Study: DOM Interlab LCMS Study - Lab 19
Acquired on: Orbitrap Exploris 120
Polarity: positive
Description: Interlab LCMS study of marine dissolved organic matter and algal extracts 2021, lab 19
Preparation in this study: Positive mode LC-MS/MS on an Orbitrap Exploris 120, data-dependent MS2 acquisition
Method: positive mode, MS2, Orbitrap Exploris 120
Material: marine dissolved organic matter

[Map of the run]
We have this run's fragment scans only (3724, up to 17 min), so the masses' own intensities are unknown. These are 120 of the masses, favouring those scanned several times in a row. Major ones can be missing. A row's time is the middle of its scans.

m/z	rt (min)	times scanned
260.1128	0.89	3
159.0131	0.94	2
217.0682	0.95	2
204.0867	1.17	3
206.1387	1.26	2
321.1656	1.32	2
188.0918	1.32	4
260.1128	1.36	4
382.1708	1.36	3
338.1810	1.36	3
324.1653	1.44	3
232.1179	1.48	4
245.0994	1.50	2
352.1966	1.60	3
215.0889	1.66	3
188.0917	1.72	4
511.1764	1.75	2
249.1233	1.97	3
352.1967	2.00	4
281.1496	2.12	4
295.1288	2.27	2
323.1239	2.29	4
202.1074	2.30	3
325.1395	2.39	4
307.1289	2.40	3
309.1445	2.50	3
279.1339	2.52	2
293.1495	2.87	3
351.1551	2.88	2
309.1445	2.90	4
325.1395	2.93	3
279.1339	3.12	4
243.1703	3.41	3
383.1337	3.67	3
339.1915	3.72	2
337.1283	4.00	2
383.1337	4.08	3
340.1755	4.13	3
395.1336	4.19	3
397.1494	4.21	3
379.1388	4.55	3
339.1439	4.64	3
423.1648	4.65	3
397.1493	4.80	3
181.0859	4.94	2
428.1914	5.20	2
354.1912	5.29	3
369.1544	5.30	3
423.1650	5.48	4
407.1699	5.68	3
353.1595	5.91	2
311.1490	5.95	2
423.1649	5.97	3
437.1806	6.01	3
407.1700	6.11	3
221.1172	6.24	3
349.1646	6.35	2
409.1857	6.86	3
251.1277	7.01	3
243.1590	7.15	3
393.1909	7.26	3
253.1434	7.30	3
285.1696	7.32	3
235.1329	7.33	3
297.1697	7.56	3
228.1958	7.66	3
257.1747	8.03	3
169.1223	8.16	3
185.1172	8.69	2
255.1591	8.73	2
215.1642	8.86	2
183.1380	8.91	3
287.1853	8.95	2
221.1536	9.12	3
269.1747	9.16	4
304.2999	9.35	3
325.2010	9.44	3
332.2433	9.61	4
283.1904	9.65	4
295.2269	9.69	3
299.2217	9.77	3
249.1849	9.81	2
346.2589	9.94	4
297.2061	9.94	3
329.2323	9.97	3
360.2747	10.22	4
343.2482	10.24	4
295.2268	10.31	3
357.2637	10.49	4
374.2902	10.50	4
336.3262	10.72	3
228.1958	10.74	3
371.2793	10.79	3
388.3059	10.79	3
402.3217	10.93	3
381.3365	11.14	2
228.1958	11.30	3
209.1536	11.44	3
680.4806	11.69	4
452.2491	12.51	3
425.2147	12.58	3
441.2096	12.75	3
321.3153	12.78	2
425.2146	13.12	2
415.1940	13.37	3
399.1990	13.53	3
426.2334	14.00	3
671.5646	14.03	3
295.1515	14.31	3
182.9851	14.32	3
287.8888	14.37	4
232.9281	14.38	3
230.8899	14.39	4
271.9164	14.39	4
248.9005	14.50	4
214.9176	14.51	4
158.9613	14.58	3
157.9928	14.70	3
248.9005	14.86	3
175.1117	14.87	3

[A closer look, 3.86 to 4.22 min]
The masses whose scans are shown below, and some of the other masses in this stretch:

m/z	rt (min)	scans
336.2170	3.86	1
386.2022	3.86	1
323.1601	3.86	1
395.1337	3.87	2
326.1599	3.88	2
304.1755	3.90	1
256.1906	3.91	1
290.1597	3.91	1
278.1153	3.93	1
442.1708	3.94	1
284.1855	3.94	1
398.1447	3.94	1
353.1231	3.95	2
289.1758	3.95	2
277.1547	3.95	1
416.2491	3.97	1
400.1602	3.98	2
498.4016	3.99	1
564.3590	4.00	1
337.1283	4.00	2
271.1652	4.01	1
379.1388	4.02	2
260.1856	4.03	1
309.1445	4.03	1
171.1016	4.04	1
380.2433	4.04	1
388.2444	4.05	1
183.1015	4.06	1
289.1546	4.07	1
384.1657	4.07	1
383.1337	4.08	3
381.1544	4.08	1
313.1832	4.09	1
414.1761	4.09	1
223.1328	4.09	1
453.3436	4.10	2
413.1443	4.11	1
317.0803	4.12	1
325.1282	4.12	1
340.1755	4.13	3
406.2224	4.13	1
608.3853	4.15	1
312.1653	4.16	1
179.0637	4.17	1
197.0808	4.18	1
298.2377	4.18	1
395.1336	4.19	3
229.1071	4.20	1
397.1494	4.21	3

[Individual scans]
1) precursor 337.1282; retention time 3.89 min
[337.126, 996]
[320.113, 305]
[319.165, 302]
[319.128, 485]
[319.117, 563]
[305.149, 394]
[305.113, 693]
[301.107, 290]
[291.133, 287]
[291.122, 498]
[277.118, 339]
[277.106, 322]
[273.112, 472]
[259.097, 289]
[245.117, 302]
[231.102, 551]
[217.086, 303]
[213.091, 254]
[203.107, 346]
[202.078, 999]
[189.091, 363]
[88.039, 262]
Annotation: Ion C17H21O7+, likely [M+H]+ of C17H20O7; structure open. Estimated probability 0.84.
Annotated peaks: 337.126: precursor | 319.117: C17H19O6+ (H2O lost) | 301.107: C17H17O5+ (2 H2O lost) | 291.122: C16H19O5+ (CH2O2 lost) | 277.106: C15H17O5+ (C2H4O2 lost) | 273.112: C16H17O4+ (CH2O2 + H2O lost) | 259.097: C15H15O4+ (C2H6O3 lost) | 245.117: C15H17O3+ (C2H4O4 lost) | 231.102: C14H15O3+ | 217.086: C13H13O3+ | 213.091: C14H13O2+ | 203.107: C13H15O2+ | 189.091: C12H13O2+

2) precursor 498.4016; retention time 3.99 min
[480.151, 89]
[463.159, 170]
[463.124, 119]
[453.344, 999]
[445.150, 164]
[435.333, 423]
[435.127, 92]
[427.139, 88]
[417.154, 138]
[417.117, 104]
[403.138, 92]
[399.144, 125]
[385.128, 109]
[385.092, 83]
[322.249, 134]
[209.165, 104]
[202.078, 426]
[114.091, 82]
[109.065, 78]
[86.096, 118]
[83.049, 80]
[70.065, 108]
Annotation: Mass differences fit C2H7N to 453.344. By mass alone: 114.091 C6H12NO+, 109.065 C7H9O+, 86.096 C5H12N+, 83.049 C5H7O+, 70.065 C4H8N+. No confident formula. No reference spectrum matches.

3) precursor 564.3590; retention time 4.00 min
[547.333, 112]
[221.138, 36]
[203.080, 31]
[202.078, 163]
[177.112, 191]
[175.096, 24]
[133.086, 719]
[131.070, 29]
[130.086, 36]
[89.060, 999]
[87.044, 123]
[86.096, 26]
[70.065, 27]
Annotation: Formula C24H50O13, ion [M+NH4]+. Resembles dodecaethylene glycol (OCCOCCOCCOCCOCCOCCOCCOCCOCCOCCOCCOCCO) but not peak for peak; possibly an isomer.
Annotated peaks: 547.333: C24H51O13+ (NH3 lost) | 221.138: C10H21O5+ | 177.112: C8H17O4+ | 175.096: C8H15O4+ | 133.086: C6H13O3+ | 131.070: C6H11O3+ | 89.060: C4H9O2+ | 87.044: C4H7O2+

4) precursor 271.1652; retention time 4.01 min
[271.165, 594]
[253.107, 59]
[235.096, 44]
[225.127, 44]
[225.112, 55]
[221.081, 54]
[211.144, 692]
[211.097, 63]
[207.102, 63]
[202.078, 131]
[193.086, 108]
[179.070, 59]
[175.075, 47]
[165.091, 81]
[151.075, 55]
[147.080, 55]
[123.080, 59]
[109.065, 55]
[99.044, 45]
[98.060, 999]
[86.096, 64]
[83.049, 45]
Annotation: Tentative composition C13H23N2O4+. This scan alone may not settle the call. Estimated probability 0.80.
Annotated peaks: 271.165: precursor | 225.112: C12H17O4+ (CH6N2 lost) | 211.144: C11H19N2O2+ (C2H4O2 lost) | 211.097: C11H15O4+ (C2H8N2 lost) | 207.102: C12H15O3+ | 193.086: C11H13O3+ | 179.070: C10H11O3+ | 175.075: C11H11O2+ | 165.091: C10H13O2+ | 151.075: C9H11O2+ | 147.080: C10H11O+ | 109.065: C7H9O+ | 99.044: C5H7O2+ | 98.060: C5H8NO+ | 86.096: C5H12N+ | 83.049: C5H7O+

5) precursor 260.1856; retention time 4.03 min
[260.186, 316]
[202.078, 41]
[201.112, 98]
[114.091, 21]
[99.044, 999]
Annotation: Ion C13H26NO4+, likely [M]+ of C13H26NO4; structure open. Estimated probability 0.72.
Possible structures for C13H26NO4 [M]+ (probability): COC(=O)CC(C[N+](C)(C)C)OC(=O)CC(C)C (in silico): 14% | [4-carboxy-3-(3-methylbutanoyloxy)butyl]-trimethylazanium, CC(C)CC(=O)OC(CC[N+](C)(C)C)CC(=O)O: 5% | none of these: 81%
Annotated peaks: 260.186: precursor | 201.112: C10H17O4+ (C3H9N lost) | 99.044: C5H7O2+

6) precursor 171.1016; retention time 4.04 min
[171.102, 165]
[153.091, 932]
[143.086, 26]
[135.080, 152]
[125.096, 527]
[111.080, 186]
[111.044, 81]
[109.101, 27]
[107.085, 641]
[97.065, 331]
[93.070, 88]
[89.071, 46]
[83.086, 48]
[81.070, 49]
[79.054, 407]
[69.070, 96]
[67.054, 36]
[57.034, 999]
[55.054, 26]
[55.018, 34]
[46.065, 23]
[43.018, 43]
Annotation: Ion C9H15O3+, likely [M+H]+ of C9H14O3; structure open. Estimated probability 0.88.
Possible structures for C9H14O3 [M+H]+ (probability): 5-(3-oxopentyl)oxolan-2-one, CCC(=O)CCC1CCC(=O)O1: 20% | none of these: 80%
Annotated peaks: 171.102: precursor | 153.091: C9H13O2+ (H2O lost) | 135.080: C9H11O+ (2 H2O lost) | 125.096: C8H13O+ (CH2O2 lost) | 111.080: C7H11O+ (C2H4O2 lost) | 111.044: C6H7O2+ (C3H8O lost) | 107.085: C8H11+ (CH2O2 + H2O lost) | 97.065: C6H9O+ (C3H6O2 lost) | 93.070: C7H9+ (C2H6O3 lost) | 83.086: C6H11+ (C3H4O3 lost) | 81.070: C6H9+ (C3H6O3 lost) | 79.054: C6H7+ (C3H8O3 lost) | 69.070: C5H9+ | 57.034: C3H5O+ | 43.018: C2H3O+

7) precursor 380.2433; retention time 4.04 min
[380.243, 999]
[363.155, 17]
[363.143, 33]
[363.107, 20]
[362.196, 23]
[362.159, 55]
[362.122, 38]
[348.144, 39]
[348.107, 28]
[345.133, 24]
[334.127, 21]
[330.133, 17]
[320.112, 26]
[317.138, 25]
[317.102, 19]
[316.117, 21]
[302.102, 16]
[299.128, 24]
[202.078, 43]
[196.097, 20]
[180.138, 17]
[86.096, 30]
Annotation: Tentative composition C21H34NO5+. This scan alone may not settle the call.

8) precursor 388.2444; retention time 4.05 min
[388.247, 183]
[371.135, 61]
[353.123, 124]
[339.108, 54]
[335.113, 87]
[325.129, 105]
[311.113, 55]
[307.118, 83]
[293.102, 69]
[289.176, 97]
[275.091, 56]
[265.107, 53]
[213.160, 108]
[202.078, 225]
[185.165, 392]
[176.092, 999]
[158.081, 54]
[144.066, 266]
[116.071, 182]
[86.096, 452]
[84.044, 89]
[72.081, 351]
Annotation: Ion C18H34N3O6+, likely [M+H]+ of C18H33N3O6; structure open. Estimated probability 0.99.
Annotated peaks: 388.247: precursor | 289.176: C13H25N2O5+ (C5H9NO lost) | 213.160: C11H21N2O2+ | 185.165: C10H21N2O+ | 176.092: C7H14NO4+ | 158.081: C7H12NO3+ | 144.066: C6H10NO3+ | 116.071: C5H10NO2+ | 86.096: C5H12N+ | 84.044: C4H6NO+ | 72.081: C4H10N+

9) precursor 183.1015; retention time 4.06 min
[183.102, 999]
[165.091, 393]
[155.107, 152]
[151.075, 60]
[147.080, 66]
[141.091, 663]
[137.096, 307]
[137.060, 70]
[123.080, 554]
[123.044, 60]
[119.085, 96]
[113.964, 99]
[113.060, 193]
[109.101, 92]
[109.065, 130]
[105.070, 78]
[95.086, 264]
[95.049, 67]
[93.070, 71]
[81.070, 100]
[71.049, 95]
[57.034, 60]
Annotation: Ion formula C10H15O3+; adduct and structure open. Estimated probability 1.00.
Annotated peaks: 183.102: precursor | 165.091: C10H13O2+ (H2O lost) | 155.107: C9H15O2+ (CO lost) | 151.075: C9H11O2+ (CH4O lost) | 147.080: C10H11O+ (2 H2O lost) | 141.091: C8H13O2+ (C2H2O lost) | 137.060: C8H9O2+ (C2H6O lost) | 123.044: C7H7O2+ (C3H8O lost) | 119.085: C9H11+ (CH2O2 + H2O lost) | 113.060: C6H9O2+ (C4H6O lost) | 109.101: C8H13+ (C2H2O3 lost) | 109.065: C7H9O+ (C3H6O2 lost) | 105.070: C8H9+ (C2H6O3 lost) | 95.086: C7H11+ (C3H4O3 lost) | 95.049: C6H7O+ (C4H8O2 lost) | 93.070: C7H9+ (C3H6O3 lost) | 81.070: C6H9+ | 71.049: C4H7O+ | 57.034: C3H5O+

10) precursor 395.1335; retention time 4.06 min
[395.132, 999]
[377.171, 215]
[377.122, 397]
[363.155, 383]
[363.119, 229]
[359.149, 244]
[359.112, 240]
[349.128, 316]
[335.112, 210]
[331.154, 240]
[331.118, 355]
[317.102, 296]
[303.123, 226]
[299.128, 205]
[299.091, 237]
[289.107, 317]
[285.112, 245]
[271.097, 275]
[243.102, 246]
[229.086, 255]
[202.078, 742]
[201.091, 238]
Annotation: Ion C19H23O9+, likely [M+H]+ of C19H22O9; structure open. Estimated probability 0.85.
Annotated peaks: 395.132: precursor | 377.122: C19H21O8+ (H2O lost) | 359.112: C19H19O7+ (2 H2O lost) | 349.128: C18H21O7+ (CH2O2 lost) | 335.112: C17H19O7+ (C2H4O2 lost) | 331.118: C18H19O6+ (CH2O2 + H2O lost) | 317.102: C17H17O6+ (C2H6O3 lost) | 303.123: C17H19O5+ (C2H4O4 lost) | 299.128: C18H19O4+ (CH4O5 lost) | 299.091: C17H15O5+ | 289.107: C16H17O5+ | 285.112: C17H17O4+ | 271.097: C16H15O4+ | 243.102: C15H15O3+ | 229.086: C14H13O3+ | 201.091: C13H13O2+

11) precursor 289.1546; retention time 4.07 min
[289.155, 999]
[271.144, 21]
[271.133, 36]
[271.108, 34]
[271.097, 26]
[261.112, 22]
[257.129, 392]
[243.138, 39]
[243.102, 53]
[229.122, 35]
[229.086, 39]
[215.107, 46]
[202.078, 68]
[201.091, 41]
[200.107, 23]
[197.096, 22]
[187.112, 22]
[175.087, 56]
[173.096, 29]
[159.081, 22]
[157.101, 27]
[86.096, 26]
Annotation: Ion C16H21N2O3+, likely [M+H]+ of C16H20N2O3; structure open. Estimated probability 0.76.
Possible structures for C16H20N2O3 [M+H]+ (probability): COC(=O)c1ccc(C)cc1C1=NC(C)(C(C)C)C(=O)N1: 6% | Imazamethabenz methyl (meta), COC(=O)c1cc(C)ccc1C1=NC(C)(C(C)C)C(=O)N1: 4% | none of these: 90%
Annotated peaks: 289.155: precursor | 271.144: C16H19N2O2+ (H2O lost) | 257.129: C15H17N2O2+ (CH4O lost) | 243.102: C15H15O3+ (CH6N2 lost) | 229.122: C15H17O2+ (CH4N2O lost) | 229.086: C14H13O3+ (C2H8N2 lost) | 215.107: C14H15O2+ (C2H6N2O lost) | 201.091: C13H13O2+ (C3H8N2O lost) | 200.107: C13H14NO+ (C3H7NO2 lost) | 197.096: C14H13O+ (C2H8N2O2 lost) | 187.112: C13H15O+ | 175.087: C10H11N2O+ | 173.096: C12H13O+ | 159.081: C11H11O+ | 157.101: C12H13+ | 86.096: C5H12N+

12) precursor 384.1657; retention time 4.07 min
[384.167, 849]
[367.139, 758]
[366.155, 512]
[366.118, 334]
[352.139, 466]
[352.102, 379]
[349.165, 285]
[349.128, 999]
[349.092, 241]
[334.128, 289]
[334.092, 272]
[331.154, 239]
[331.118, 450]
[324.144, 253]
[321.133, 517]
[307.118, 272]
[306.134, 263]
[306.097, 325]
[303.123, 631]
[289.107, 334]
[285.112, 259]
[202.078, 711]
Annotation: Ion formula C18H26NO8+; adduct and structure open. Estimated probability 1.00.
Annotated peaks: 384.167: precursor | 367.139: C18H23O8+ (NH3 lost) | 366.155: C18H24NO7+ (H2O lost) | 352.139: C17H22NO7+ (CH4O lost) | 349.128: C18H21O7+ (H2O + NH3 lost) | 334.128: C17H20NO6+ | 331.118: C18H19O6+ (2 H2O + NH3 lost) | 324.144: C16H22NO6+ (C2H4O2 lost) | 321.133: C17H21O6+ (CH5NO2 lost) | 307.118: C16H19O6+ (C2H7NO2 lost) | 306.134: C16H20NO5+ (C2H6O3 lost) | 306.097: C15H16NO6+ | 303.123: C17H19O5+ | 289.107: C16H17O5+ | 285.112: C17H17O4+

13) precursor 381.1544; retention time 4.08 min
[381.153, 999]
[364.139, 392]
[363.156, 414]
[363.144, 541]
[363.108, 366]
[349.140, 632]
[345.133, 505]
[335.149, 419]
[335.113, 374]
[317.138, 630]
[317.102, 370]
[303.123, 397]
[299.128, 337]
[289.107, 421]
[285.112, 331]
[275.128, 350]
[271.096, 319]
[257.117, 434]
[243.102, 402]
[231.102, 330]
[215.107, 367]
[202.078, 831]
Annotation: Ion C19H25O8+, likely [M+H]+ of C19H24O8; structure open. Estimated probability 0.96.
Annotated peaks: 381.153: precursor | 363.144: C19H23O7+ (H2O lost) | 345.133: C19H21O6+ (2 H2O lost) | 335.149: C18H23O6+ (CH2O2 lost) | 335.113: C17H19O7+ (C2H6O lost) | 317.138: C18H21O5+ (CH2O2 + H2O lost) | 317.102: C17H17O6+ | 303.123: C17H19O5+ (C2H6O3 lost) | 299.128: C18H19O4+ | 289.107: C16H17O5+ (C3H8O3 lost) | 285.112: C17H17O4+ | 275.128: C16H19O4+ | 271.096: C16H15O4+ | 257.117: C16H17O3+ | 243.102: C15H15O3+ | 231.102: C14H15O3+ | 215.107: C14H15O2+

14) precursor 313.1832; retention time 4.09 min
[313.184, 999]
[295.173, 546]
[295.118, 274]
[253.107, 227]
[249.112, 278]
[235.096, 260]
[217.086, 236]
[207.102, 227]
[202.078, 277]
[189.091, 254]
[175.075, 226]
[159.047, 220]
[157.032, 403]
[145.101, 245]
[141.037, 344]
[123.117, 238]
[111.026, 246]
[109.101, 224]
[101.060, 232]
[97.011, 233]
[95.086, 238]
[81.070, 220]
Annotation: Tentative composition C17H29O3S+. Estimated probability 0.58.
Annotated peaks: 313.184: precursor | 295.173: C17H27O2S+ (H2O lost) | 207.102: C12H15O3+ | 159.047: C7H11O2S+ | 157.032: C7H9O2S+ | 145.101: C11H13+ | 141.037: C7H9OS+ | 123.117: C9H15+ | 111.026: C6H7S+ | 109.101: C8H13+ | 101.060: C5H9O2+ | 97.011: C5H5S+ | 95.086: C7H11+ | 81.070: C6H9+

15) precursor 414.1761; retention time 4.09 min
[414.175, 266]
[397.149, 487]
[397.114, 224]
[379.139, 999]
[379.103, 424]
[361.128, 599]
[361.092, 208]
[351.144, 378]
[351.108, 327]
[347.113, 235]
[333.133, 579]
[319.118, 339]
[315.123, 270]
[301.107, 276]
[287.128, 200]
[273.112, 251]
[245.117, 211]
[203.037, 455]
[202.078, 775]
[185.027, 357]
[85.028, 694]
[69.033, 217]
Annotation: Ion formula C19H28NO9+; adduct and structure open. Estimated probability 0.99.
Annotated peaks: 414.175: precursor | 397.149: C19H25O9+ (NH3 lost) | 379.139: C19H23O8+ (H2O + NH3 lost) | 361.128: C19H21O7+ (2 H2O + NH3 lost) | 351.144: C18H23O7+ (CH5NO2 lost) | 351.108: C17H19O8+ | 347.113: C18H19O7+ | 333.133: C18H21O6+ | 319.118: C17H19O6+ | 315.123: C18H19O5+ | 301.107: C17H17O5+ | 287.128: C17H19O4+ | 273.112: C16H17O4+ | 245.117: C15H17O3+ | 85.028: C4H5O2+ | 69.033: C4H5O+

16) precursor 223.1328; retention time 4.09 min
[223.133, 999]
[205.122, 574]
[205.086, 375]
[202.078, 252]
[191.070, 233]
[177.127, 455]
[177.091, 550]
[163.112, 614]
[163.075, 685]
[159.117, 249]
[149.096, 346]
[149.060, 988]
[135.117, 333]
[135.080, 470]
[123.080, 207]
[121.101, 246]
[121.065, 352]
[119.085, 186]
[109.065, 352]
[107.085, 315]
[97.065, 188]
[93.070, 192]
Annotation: Ion formula C13H19O3+; adduct and structure open. Estimated probability 1.00.
Annotated peaks: 223.133: precursor | 205.122: C13H17O2+ (H2O lost) | 177.127: C12H17O+ (CH2O2 lost) | 177.091: C11H13O2+ (C2H6O lost) | 163.112: C11H15O+ (C2H4O2 lost) | 163.075: C10H11O2+ (C3H8O lost) | 159.117: C12H15+ (CH2O2 + H2O lost) | 149.096: C10H13O+ (C3H6O2 lost) | 149.060: C9H9O2+ (C4H10O lost) | 135.117: C10H15+ (C3H4O3 lost) | 135.080: C9H11O+ (C4H8O2 lost) | 121.065: C8H9O+ | 119.085: C9H11+ | 109.065: C7H9O+ | 107.085: C8H11+ | 97.065: C6H9O+ | 93.070: C7H9+

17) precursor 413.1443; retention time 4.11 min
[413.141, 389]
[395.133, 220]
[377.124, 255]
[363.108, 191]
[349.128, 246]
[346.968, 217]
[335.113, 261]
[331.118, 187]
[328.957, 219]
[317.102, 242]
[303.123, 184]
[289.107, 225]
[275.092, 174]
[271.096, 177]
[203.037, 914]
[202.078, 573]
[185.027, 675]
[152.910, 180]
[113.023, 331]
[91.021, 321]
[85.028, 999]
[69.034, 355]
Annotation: Tentative composition C19H25O10+. Estimated probability 0.65.
Annotated peaks: 413.141: precursor | 395.133: C19H23O9+ (H2O lost) | 377.124: C19H21O8+ (2 H2O lost) | 363.108: C18H19O8+ | 349.128: C18H21O7+ (CH2O2 + H2O lost) | 335.113: C17H19O7+ (C2H6O3 lost) | 331.118: C18H19O6+ | 317.102: C17H17O6+ | 303.123: C17H19O5+ | 289.107: C16H17O5+ | 275.092: C15H15O5+ | 271.096: C16H15O4+ | 113.023: C5H5O3+ | 85.028: C4H5O2+ | 69.034: C4H5O+

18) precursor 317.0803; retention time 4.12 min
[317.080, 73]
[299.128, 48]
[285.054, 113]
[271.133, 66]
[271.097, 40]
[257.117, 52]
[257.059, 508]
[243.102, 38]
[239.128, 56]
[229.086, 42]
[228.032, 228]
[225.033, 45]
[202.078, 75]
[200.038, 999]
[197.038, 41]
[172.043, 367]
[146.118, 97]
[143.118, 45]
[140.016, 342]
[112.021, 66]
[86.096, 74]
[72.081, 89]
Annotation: Ion C12H17N2O6S+, likely [M+H]+ of C12H16N2O6S; structure open. Estimated probability 0.87. Likely class: Carboxylic acids and derivatives.
Annotated peaks: 317.080: precursor | 285.054: C11H13N2O5S+ (CH4O lost) | 257.059: C10H13N2O4S+ (C2H4O2 lost) | 228.032: C9H10NO4S+ (C3H7NO2 lost) | 225.033: C9H9N2O3S+ (C3H8O3 lost) | 200.038: C8H10NO3S+ | 197.038: C8H9N2O2S+ | 172.043: C7H10NO2S+ | 140.016: C6H6NOS+ | 112.021: C5H6NS+ | 86.096: C5H12N+ | 72.081: C4H10N+

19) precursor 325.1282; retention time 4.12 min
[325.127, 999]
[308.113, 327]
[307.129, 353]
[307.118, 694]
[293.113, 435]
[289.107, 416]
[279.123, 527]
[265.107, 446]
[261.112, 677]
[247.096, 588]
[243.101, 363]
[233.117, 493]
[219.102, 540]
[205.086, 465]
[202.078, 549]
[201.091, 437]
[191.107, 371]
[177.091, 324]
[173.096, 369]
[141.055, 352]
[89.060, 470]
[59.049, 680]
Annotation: Ion C16H21O7+, likely [M+H]+ of C16H20O7; structure open. Estimated probability 0.81.
Annotated peaks: 325.127: precursor | 307.118: C16H19O6+ (H2O lost) | 289.107: C16H17O5+ (2 H2O lost) | 279.123: C15H19O5+ (CH2O2 lost) | 265.107: C14H17O5+ (C2H4O2 lost) | 261.112: C15H17O4+ (CH2O2 + H2O lost) | 247.096: C14H15O4+ (C2H6O3 lost) | 243.101: C15H15O3+ | 233.117: C14H17O3+ (C2H4O4 lost) | 219.102: C13H15O3+ | 205.086: C12H13O3+ | 201.091: C13H13O2+ | 191.107: C12H15O2+ | 177.091: C11H13O2+ | 173.096: C12H13O+ | 141.055: C7H9O3+ | 89.060: C4H9O2+ | 59.049: C3H7O+

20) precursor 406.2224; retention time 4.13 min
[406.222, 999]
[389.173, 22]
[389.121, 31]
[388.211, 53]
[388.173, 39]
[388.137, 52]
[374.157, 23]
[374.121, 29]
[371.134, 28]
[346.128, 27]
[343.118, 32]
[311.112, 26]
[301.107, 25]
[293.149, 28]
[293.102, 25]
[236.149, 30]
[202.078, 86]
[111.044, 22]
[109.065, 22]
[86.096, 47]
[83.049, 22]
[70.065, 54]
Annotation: Tentative composition C22H32NO6+. Estimated probability 0.51.
Annotated peaks: 406.222: precursor | 388.211: C22H30NO5+ (H2O lost) | 293.102: C15H17O6+ | 236.149: C10H22NO5+ | 111.044: C6H7O2+ | 109.065: C7H9O+ | 86.096: C5H12N+ | 83.049: C5H7O+ | 70.065: C4H8N+

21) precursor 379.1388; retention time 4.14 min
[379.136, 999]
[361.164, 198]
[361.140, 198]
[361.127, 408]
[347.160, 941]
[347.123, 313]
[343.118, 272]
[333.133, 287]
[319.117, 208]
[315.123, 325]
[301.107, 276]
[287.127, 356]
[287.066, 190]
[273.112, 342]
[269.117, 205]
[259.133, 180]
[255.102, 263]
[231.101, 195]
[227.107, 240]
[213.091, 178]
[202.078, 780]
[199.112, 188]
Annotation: Ion C19H23O8+, likely [M+H]+ of C19H22O8; structure open. Estimated probability 0.84.
Annotated peaks: 379.136: precursor | 361.127: C19H21O7+ (H2O lost) | 343.118: C19H19O6+ (2 H2O lost) | 333.133: C18H21O6+ (CH2O2 lost) | 319.117: C17H19O6+ (C2H4O2 lost) | 315.123: C18H19O5+ (CH2O2 + H2O lost) | 301.107: C17H17O5+ (C2H6O3 lost) | 287.127: C17H19O4+ (C2H4O4 lost) | 273.112: C16H17O4+ | 269.117: C17H17O3+ | 259.133: C16H19O3+ | 255.102: C16H15O3+ | 231.101: C14H15O3+ | 227.107: C15H15O2+ | 213.091: C14H13O2+ | 199.112: C14H15O+

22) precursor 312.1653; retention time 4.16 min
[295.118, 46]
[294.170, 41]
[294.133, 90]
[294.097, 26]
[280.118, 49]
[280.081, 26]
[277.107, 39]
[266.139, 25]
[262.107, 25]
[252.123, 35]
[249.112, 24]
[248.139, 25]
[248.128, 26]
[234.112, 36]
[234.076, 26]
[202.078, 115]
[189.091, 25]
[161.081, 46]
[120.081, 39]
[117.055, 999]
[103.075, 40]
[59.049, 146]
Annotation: Ion C12H26NO8+, likely [M+NH4]+ of C12H22O8; structure open. Estimated probability 0.97.
Possible structures for C12H22O8 [M+NH4]+ (probability): COC(=O)COCCOCCOCCOCC(=O)OC: 9% | CC(O)C(=O)OCCOCCOCCOC(=O)C(C)O: 8% | O=C(O)CCOCCOCCOCCOCCC(=O)O: 6% | COCC(=O)OCCOCCOCCOC(=O)COC: 4% | none of these: 73%
Annotated peaks: 161.081: C7H13O4+ | 117.055: C5H9O3+ | 103.075: C5H11O2+ | 59.049: C3H7O+

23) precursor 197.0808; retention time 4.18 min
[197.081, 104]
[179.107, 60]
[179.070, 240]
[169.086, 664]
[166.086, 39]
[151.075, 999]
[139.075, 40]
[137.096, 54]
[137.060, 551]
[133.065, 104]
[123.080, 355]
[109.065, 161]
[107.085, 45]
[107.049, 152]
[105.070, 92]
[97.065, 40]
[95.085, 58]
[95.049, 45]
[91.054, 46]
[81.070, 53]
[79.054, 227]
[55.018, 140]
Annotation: Ion formula C10H13O4+; adduct and structure open. Estimated probability 1.00.
Annotated peaks: 197.081: precursor | 179.070: C10H11O3+ (H2O lost) | 169.086: C9H13O3+ (CO lost) | 151.075: C9H11O2+ (CH2O2 lost) | 137.060: C8H9O2+ (C2H4O2 lost) | 133.065: C9H9O+ (CH2O2 + H2O lost) | 109.065: C7H9O+ (C3H4O3 lost) | 107.085: C8H11+ (C2H2O4 lost) | 107.049: C7H7O+ (C3H6O3 lost) | 105.070: C8H9+ (C2H4O4 lost) | 97.065: C6H9O+ | 95.085: C7H11+ | 95.049: C6H7O+ | 91.054: C7H7+ | 81.070: C6H9+ | 79.054: C6H7+ | 55.018: C3H3O+

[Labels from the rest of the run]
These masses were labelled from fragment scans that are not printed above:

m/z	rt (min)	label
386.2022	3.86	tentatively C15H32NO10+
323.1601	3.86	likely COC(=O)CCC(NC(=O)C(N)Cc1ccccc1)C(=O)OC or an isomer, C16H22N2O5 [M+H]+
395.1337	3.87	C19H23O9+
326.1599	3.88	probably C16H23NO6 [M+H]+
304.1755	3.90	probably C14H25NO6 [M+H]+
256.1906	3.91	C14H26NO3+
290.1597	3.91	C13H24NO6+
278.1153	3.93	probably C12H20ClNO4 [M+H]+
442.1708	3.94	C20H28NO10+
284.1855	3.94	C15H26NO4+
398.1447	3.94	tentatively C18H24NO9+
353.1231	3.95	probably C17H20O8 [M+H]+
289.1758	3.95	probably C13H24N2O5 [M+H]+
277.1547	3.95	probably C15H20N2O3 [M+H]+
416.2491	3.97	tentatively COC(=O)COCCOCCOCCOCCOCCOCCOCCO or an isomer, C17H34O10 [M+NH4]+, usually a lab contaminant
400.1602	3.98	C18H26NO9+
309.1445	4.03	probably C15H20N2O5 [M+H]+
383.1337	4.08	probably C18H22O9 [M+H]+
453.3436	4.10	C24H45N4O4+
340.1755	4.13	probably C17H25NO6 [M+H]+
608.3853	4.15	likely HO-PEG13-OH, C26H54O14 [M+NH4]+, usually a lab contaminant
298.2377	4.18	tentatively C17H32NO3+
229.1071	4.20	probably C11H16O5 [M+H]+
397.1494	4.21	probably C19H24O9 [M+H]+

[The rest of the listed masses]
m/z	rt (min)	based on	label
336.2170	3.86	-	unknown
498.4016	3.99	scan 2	unknown
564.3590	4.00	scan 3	tentatively dodecaethylene glycol or an isomer, C24H50O13 [M+NH4]+, usually a lab contaminant
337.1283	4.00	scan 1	probably C17H20O7 [M+H]+
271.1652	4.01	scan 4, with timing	probably [M+H-H2O]+ of the molecule that gives 289.1758 (C13H24N2O5)
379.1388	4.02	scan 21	probably C19H22O8 [M+H]+
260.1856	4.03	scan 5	probably C13H26NO4 [M]+
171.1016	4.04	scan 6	probably C9H14O3 [M+H]+
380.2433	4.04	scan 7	tentatively C21H34NO5+
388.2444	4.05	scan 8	probably C18H33N3O6 [M+H]+
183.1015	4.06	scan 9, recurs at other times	C10H15O3+ (perhaps background, or a peak's tail)
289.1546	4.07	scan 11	probably C16H20N2O3 [M+H]+
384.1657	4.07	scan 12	C18H26NO8+
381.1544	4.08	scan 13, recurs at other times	probably C19H24O8 [M+H]+ (perhaps background, or a peak's tail)
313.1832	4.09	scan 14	tentatively C17H29O3S+
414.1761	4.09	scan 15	C19H28NO9+
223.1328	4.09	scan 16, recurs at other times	C13H19O3+ (perhaps background, or a peak's tail)
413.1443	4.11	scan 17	tentatively C19H25O10+
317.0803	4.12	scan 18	probably C12H16N2O6S [M+H]+
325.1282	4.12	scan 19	probably C16H20O7 [M+H]+
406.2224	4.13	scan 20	tentatively C22H32NO6+
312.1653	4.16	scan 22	probably C12H22O8 [M+NH4]+
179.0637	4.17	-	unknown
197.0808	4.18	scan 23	C10H13O4+
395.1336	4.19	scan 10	probably C19H22O9 [M+H]+

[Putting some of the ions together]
- At 3.95 min, 2 masses probably come from one molecule, C13H24N2O5: 289.1758 [M+H]+ and 271.1652 [M+H-H2O]+.